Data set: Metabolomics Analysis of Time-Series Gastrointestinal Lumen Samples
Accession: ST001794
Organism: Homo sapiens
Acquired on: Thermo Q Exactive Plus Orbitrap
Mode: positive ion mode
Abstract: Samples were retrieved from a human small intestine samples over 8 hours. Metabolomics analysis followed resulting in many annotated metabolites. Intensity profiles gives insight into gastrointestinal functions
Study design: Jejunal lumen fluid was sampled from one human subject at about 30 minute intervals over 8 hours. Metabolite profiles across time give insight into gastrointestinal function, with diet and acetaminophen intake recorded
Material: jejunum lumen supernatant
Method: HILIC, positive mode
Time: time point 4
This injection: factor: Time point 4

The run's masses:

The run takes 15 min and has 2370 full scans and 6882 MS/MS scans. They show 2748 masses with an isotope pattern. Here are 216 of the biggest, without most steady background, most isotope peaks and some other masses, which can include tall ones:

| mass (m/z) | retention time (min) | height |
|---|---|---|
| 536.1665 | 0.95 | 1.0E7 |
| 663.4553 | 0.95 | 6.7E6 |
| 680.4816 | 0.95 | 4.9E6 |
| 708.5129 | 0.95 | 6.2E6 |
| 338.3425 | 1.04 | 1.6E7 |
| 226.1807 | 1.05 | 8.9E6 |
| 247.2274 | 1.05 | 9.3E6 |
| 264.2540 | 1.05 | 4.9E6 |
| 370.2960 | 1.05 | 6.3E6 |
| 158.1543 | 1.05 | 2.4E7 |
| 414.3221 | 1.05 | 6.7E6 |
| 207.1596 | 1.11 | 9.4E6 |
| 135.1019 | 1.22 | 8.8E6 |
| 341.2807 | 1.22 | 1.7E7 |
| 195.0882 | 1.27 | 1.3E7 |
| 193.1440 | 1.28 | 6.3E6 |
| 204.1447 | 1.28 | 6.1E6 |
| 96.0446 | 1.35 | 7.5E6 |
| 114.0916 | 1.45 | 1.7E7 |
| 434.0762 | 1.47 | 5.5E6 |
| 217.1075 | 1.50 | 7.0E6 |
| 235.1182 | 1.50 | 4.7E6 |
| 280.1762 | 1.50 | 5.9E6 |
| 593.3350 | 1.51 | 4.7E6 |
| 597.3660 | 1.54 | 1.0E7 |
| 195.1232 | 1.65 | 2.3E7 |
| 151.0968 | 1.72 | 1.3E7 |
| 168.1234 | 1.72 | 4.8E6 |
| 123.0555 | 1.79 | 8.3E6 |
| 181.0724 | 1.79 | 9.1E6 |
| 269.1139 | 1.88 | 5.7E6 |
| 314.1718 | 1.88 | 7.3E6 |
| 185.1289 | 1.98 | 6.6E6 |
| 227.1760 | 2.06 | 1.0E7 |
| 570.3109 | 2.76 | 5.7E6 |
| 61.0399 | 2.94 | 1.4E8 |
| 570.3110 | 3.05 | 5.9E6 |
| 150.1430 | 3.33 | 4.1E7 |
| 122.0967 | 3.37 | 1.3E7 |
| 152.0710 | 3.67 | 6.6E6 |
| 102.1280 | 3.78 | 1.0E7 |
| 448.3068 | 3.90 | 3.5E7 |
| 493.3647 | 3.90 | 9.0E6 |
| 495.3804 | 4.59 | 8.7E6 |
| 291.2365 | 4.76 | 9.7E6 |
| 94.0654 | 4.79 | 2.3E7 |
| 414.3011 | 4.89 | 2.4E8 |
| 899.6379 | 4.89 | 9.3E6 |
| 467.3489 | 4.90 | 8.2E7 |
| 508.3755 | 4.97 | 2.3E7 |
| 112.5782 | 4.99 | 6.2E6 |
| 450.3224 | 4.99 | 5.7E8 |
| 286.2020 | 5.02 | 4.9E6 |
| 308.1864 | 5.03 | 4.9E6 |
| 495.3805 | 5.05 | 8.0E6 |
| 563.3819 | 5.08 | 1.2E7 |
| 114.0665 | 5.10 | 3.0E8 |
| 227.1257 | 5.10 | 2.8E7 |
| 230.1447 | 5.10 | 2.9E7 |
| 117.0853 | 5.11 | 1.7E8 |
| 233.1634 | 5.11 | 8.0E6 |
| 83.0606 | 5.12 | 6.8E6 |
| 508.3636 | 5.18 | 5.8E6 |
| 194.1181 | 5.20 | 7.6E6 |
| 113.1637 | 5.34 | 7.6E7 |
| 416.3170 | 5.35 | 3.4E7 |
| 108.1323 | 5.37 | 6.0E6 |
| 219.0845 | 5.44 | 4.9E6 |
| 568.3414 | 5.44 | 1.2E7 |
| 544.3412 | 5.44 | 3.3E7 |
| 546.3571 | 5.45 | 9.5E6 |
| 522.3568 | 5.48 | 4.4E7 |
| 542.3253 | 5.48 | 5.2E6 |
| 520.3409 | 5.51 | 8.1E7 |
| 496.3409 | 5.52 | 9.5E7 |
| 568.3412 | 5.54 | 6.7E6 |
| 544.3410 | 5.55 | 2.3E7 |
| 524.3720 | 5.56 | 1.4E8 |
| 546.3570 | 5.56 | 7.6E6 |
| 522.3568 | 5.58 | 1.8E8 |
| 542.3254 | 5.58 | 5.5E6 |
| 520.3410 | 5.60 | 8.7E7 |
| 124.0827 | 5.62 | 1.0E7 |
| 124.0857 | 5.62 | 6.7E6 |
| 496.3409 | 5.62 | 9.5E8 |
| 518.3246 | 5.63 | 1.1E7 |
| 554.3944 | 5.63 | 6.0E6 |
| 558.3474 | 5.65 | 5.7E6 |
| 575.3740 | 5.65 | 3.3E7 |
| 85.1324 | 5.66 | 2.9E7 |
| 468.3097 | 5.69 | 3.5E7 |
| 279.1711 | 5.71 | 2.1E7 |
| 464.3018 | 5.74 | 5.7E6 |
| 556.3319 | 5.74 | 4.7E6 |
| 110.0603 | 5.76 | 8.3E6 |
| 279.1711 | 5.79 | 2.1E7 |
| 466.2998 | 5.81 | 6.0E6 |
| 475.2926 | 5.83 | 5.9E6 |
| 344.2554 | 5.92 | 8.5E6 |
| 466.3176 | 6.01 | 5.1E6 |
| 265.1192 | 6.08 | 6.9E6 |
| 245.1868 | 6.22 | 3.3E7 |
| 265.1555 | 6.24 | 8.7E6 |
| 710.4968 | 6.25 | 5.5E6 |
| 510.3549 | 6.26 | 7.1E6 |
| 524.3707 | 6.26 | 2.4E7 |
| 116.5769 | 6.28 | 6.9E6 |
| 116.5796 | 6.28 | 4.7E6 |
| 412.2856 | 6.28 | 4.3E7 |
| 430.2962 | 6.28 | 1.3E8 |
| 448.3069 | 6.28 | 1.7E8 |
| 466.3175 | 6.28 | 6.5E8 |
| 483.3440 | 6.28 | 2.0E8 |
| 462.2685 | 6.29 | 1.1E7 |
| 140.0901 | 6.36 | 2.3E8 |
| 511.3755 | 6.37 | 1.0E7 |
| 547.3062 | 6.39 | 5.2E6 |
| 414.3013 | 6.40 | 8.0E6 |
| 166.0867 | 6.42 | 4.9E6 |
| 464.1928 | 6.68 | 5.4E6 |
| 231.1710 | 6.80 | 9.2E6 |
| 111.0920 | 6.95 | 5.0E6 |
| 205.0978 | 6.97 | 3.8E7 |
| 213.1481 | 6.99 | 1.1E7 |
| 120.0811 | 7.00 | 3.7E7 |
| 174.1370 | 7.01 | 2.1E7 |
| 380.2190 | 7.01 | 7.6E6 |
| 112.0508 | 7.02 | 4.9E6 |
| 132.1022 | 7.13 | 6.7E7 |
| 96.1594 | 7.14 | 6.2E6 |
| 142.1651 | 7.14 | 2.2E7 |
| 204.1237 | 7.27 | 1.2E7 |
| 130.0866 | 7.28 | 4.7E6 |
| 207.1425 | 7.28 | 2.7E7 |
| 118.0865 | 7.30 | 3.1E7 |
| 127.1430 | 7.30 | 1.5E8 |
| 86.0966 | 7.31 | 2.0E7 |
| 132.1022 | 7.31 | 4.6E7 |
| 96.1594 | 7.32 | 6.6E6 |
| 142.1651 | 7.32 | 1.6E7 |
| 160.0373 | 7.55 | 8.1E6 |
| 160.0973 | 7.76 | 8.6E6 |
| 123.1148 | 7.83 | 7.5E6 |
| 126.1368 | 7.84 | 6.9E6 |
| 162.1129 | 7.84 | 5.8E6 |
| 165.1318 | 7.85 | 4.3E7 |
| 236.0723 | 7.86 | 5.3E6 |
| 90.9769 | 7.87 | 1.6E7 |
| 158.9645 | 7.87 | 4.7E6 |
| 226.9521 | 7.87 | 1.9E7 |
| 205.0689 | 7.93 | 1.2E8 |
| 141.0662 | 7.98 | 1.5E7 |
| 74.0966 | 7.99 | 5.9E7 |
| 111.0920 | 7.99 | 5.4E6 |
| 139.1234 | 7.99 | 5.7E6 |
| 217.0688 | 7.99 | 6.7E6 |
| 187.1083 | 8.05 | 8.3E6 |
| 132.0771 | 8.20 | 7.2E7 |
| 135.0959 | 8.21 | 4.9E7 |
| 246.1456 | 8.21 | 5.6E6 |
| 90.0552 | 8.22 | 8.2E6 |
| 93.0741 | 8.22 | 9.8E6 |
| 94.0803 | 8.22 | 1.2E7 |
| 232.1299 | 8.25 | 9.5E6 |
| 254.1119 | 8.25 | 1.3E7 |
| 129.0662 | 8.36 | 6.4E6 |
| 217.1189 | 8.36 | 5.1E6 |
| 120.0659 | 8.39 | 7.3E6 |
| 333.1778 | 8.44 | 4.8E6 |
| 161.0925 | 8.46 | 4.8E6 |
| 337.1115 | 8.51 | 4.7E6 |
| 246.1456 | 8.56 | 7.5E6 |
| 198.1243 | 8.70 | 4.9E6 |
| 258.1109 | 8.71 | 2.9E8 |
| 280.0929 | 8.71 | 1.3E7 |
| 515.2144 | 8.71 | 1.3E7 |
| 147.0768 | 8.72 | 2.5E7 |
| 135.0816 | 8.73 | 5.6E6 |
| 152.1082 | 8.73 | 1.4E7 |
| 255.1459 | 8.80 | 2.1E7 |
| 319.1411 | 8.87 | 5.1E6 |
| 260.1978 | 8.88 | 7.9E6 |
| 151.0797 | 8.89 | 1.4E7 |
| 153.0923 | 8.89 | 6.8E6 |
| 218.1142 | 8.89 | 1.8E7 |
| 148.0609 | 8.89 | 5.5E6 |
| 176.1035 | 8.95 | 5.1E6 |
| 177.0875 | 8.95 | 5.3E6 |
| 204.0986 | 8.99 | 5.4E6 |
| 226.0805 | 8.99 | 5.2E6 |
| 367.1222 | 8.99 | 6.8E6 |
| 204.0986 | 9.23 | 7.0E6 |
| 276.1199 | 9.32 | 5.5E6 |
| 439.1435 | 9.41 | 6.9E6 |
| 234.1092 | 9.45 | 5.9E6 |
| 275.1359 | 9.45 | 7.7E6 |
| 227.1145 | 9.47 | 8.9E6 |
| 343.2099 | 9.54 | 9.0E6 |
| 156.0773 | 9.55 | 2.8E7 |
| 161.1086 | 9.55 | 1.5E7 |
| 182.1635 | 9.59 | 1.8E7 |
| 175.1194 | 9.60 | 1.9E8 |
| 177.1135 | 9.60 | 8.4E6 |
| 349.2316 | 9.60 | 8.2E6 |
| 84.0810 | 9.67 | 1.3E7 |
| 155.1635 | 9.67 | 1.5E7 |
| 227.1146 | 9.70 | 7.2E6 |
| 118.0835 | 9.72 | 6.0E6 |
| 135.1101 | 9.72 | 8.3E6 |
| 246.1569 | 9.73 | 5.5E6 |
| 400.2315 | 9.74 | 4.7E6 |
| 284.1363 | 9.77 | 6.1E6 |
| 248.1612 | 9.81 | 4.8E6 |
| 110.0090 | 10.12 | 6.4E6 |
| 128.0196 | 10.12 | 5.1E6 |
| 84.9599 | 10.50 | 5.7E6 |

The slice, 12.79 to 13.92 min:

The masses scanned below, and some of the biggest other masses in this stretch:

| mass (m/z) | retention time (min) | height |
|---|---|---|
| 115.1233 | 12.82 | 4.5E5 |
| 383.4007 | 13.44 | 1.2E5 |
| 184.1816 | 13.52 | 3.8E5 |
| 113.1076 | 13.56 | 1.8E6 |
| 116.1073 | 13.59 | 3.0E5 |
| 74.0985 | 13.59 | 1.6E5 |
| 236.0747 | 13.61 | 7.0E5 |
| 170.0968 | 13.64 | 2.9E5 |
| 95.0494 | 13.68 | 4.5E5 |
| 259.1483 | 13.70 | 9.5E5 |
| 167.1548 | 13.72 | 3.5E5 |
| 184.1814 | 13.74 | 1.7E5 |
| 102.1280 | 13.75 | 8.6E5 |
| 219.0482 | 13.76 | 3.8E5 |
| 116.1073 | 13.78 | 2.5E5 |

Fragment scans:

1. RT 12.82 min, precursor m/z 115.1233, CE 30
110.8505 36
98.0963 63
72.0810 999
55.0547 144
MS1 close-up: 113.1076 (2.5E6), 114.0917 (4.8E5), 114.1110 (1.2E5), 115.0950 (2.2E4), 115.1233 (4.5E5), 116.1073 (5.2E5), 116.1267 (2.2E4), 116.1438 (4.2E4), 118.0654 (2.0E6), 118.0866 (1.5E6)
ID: C6H15N2+; most likely C6H14N2 as [M+H]+. No structure assigned. (p = 0.74).
Peaks: 55.0547 C4H7+ | 72.0810 C4H10N+ | 98.0963 C6H12N+

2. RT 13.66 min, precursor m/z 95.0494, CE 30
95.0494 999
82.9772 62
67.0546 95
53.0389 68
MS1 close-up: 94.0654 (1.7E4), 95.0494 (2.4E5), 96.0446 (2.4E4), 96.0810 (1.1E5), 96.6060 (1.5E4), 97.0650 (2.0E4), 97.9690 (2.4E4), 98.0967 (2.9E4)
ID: Composition C6H7O+; not identified further. (p = 0.97).
Peaks: 53.0389 C4H5+ | 67.0546 C5H7+ | 95.0494 C6H7O+ (precursor)
Ranked candidates: 14% 2-(2-methylidenecyclopropylidene)acetaldehyde, C=C1CC1=CC=O as [M+H]+ | 6% 5-Methylfurfuryl alcohol, Cc1ccc(CO)o1 as [M+H-H2O]+ | 80% other

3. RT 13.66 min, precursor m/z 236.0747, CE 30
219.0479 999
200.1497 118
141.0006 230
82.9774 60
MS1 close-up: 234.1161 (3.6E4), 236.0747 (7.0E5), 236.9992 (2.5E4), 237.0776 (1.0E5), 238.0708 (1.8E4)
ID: Composition C12H14NO2S+; not identified further. (p = 0.92).
Peaks: 141.0006 C6H5O2S+ | 219.0479 C12H11O2S+

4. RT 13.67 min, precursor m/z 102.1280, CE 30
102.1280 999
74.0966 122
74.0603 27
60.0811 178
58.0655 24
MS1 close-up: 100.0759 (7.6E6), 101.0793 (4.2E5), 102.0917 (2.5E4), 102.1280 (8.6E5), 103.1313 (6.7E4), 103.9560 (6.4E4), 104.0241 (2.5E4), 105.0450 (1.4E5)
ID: Composition C6H16N+; not identified further. (p = 1.00). Class: Organonitrogen compounds.
Peaks: 58.0655 C3H8N+ | 60.0811 C3H10N+ | 74.0966 C4H12N+ | 102.1280 C6H16N+ (precursor)

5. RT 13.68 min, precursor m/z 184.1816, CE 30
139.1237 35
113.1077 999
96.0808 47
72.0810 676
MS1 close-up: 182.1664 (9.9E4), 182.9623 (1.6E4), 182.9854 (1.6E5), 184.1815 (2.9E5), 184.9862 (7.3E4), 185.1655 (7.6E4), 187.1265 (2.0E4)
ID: Composition C10H22N3+; not identified further. (p = 1.00).
Peaks: 72.0810 C4H10N+ | 96.0808 C6H10N+ | 113.1077 C6H13N2+

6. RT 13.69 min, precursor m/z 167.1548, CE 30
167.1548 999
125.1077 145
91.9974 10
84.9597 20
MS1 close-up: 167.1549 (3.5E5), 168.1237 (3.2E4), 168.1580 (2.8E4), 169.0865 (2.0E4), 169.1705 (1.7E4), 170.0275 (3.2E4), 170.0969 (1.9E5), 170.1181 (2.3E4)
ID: Composition C10H19N2+; not identified further. (p = 0.99).
Peaks: 125.1077 C7H13N2+ | 167.1548 C10H19N2+ (precursor)

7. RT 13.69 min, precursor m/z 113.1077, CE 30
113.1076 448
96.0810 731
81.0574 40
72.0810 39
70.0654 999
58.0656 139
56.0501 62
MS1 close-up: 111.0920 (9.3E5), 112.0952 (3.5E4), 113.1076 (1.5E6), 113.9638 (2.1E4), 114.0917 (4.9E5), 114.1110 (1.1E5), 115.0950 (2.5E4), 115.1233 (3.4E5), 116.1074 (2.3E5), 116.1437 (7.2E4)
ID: Composition C6H13N2+; not identified further. (p = 1.00).
Peaks: 56.0501 C3H6N+ | 58.0656 C3H8N+ | 70.0654 C4H8N+ | 96.0810 C6H10N+ | 113.1076 C6H13N2+ (precursor)

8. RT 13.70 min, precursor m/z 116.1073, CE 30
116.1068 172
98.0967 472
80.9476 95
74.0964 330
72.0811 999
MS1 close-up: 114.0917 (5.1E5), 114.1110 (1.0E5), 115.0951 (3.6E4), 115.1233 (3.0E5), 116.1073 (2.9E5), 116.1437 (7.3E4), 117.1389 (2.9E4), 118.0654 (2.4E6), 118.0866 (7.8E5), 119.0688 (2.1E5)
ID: Composition C6H14NO+; not identified further. (p = 1.00).
Peaks: 72.0811 C4H10N+ | 74.0964 C4H12N+ | 98.0967 C6H12N+ | 116.1068 C6H14NO+ (precursor)

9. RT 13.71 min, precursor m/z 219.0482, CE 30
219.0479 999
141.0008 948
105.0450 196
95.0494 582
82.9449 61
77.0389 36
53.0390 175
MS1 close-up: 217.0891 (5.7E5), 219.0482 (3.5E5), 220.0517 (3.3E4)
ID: C12H11O2S+; most likely C12H10O2S as [M+H]+. No structure assigned. (p = 1.00). Class: Benzene and substituted derivatives.
Peaks: 53.0390 C4H5+ | 95.0494 C6H7O+ | 141.0008 C6H5O2S+ | 219.0479 C12H11O2S+ (precursor)
Ranked candidates for C12H10O2S [M+H]+: 47% Diphenylsulfone, O=S(=O)(c1ccccc1)c1ccccc1 | 53% other

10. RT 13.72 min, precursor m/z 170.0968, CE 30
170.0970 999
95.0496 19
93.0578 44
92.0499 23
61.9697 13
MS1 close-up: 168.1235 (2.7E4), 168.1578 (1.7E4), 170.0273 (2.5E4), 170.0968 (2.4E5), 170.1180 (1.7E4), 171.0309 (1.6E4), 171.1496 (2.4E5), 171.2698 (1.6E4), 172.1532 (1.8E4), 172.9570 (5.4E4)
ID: Composition C12H12N+; not identified further. (p = 1.00). Class: Benzene and substituted derivatives.
Peaks: 92.0499 C6H6N+ | 93.0578 C6H7N+• | 170.0970 C12H12N+ (precursor)

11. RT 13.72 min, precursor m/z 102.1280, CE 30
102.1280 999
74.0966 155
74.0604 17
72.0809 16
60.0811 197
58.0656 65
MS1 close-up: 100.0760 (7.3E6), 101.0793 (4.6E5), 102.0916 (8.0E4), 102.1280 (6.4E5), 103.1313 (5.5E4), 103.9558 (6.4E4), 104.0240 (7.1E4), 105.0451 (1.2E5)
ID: Composition C6H16N+; not identified further. (p = 1.00). Class: Organonitrogen compounds.
Peaks: 58.0656 C3H8N+ | 60.0811 C3H10N+ | 72.0809 C4H10N+ | 74.0966 C4H12N+ | 102.1280 C6H16N+ (precursor)

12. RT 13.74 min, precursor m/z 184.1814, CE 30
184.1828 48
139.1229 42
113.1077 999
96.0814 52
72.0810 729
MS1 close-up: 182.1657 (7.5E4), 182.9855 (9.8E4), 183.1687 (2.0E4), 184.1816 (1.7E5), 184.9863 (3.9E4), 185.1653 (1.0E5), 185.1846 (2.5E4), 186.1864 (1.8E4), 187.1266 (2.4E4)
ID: Composition C10H22N3+; not identified further. (p = 1.00).
Peaks: 72.0810 C4H10N+ | 96.0814 C6H10N+ | 113.1077 C6H13N2+ | 139.1229 C8H15N2+ | 184.1828 C10H22N3+ (precursor)

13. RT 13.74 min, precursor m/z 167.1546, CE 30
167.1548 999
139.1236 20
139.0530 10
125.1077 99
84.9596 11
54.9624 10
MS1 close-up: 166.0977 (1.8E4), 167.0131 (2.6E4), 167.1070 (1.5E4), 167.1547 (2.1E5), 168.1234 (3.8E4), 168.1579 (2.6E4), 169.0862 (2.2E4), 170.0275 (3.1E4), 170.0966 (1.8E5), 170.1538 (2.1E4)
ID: Composition C10H19N2+; not identified further. (p = 0.99).
Peaks: 125.1077 C7H13N2+ | 139.1236 C8H15N2+ | 167.1548 C10H19N2+ (precursor)

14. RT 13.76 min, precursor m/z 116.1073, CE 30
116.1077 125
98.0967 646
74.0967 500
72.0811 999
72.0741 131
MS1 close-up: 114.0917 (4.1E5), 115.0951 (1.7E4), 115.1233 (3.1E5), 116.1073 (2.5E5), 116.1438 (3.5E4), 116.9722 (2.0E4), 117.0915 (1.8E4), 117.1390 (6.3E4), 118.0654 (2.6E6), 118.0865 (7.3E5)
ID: Composition C6H14NO+; not identified further. (p = 1.00).
Peaks: 72.0811 C4H10N+ | 74.0967 C4H12N+ | 98.0967 C6H12N+ | 116.1077 C6H14NO+ (precursor)

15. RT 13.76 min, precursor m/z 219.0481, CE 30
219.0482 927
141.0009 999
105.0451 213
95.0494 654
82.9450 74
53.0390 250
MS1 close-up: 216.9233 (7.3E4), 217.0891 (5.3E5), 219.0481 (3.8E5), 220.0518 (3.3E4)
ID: C12H11O2S+; most likely C12H10O2S as [M+H]+. No structure assigned. (p = 1.00). Class: Benzene and substituted derivatives.
Peaks: 53.0390 C4H5+ | 95.0494 C6H7O+ | 141.0009 C6H5O2S+ | 219.0482 C12H11O2S+ (precursor)
Ranked candidates for C12H10O2S [M+H]+: 47% Diphenylsulfone, O=S(=O)(c1ccccc1)c1ccccc1 | 53% other

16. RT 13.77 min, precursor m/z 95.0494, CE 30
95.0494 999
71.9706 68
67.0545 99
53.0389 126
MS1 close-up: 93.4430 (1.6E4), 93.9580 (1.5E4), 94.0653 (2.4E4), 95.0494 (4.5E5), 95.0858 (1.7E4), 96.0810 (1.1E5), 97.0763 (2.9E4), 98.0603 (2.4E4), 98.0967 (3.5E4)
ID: Composition C6H7O+; not identified further. (p = 0.96).
Peaks: 53.0389 C4H5+ | 67.0545 C5H7+ | 95.0494 C6H7O+ (precursor)
Ranked candidates: 6% 2-propa-1,2-dienylcyclopropan-1-one, C=C=CC1CC1=O as [M+H]+ | 6% 2-ethynylbut-3-enal, C#CC(C=C)C=O as [M+H]+ | 6% 5-Methylfurfuryl alcohol, Cc1ccc(CO)o1 as [M+H-H2O]+ | 82% other

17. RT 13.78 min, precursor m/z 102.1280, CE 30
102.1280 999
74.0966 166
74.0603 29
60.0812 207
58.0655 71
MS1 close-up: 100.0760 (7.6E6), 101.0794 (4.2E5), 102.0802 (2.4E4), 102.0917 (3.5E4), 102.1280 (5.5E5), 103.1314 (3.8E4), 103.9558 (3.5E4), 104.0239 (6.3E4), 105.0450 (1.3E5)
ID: Composition C6H16N+; not identified further. (p = 1.00). Class: Organonitrogen compounds.
Peaks: 58.0655 C3H8N+ | 60.0812 C3H10N+ | 74.0966 C4H12N+ | 102.1280 C6H16N+ (precursor)

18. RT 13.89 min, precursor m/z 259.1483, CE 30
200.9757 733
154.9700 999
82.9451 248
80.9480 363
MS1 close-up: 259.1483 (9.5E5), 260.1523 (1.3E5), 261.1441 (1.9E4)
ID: Likely inorganic or metal-containing ion. (p = 0.80)

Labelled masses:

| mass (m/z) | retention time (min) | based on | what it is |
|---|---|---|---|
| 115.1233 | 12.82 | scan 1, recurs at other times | probably C6H14N2 [M+H]+ (perhaps background, or a peak's tail) |
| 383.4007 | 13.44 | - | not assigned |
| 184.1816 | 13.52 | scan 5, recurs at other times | C10H22N3+ (perhaps background, or a peak's tail) |
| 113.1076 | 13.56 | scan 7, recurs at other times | C6H13N2+ (perhaps background, or a peak's tail) |
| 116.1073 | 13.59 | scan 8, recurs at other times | C6H14NO+ (perhaps background, or a peak's tail) |
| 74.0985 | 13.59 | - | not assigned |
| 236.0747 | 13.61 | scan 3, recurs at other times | C12H14NO2S+ (perhaps background, or a peak's tail) |
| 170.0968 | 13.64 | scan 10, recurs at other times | C12H12N+ (perhaps background, or a peak's tail) |
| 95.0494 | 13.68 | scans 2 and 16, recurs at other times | C6H7O+ (perhaps background, or a peak's tail) |
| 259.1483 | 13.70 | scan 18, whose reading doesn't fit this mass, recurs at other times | not assigned (perhaps background, or a peak's tail) |
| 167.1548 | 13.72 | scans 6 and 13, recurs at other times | C10H19N2+ (perhaps background, or a peak's tail) |
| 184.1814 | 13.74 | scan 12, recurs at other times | C10H22N3+ (perhaps background, or a peak's tail) |
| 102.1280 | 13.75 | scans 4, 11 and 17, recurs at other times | C6H16N+ (perhaps background, or a peak's tail) |
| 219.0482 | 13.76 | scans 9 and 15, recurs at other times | probably C12H10O2S [M+H]+ (perhaps background, or a peak's tail) |
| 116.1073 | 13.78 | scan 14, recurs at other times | C6H14NO+ (perhaps background, or a peak's tail) |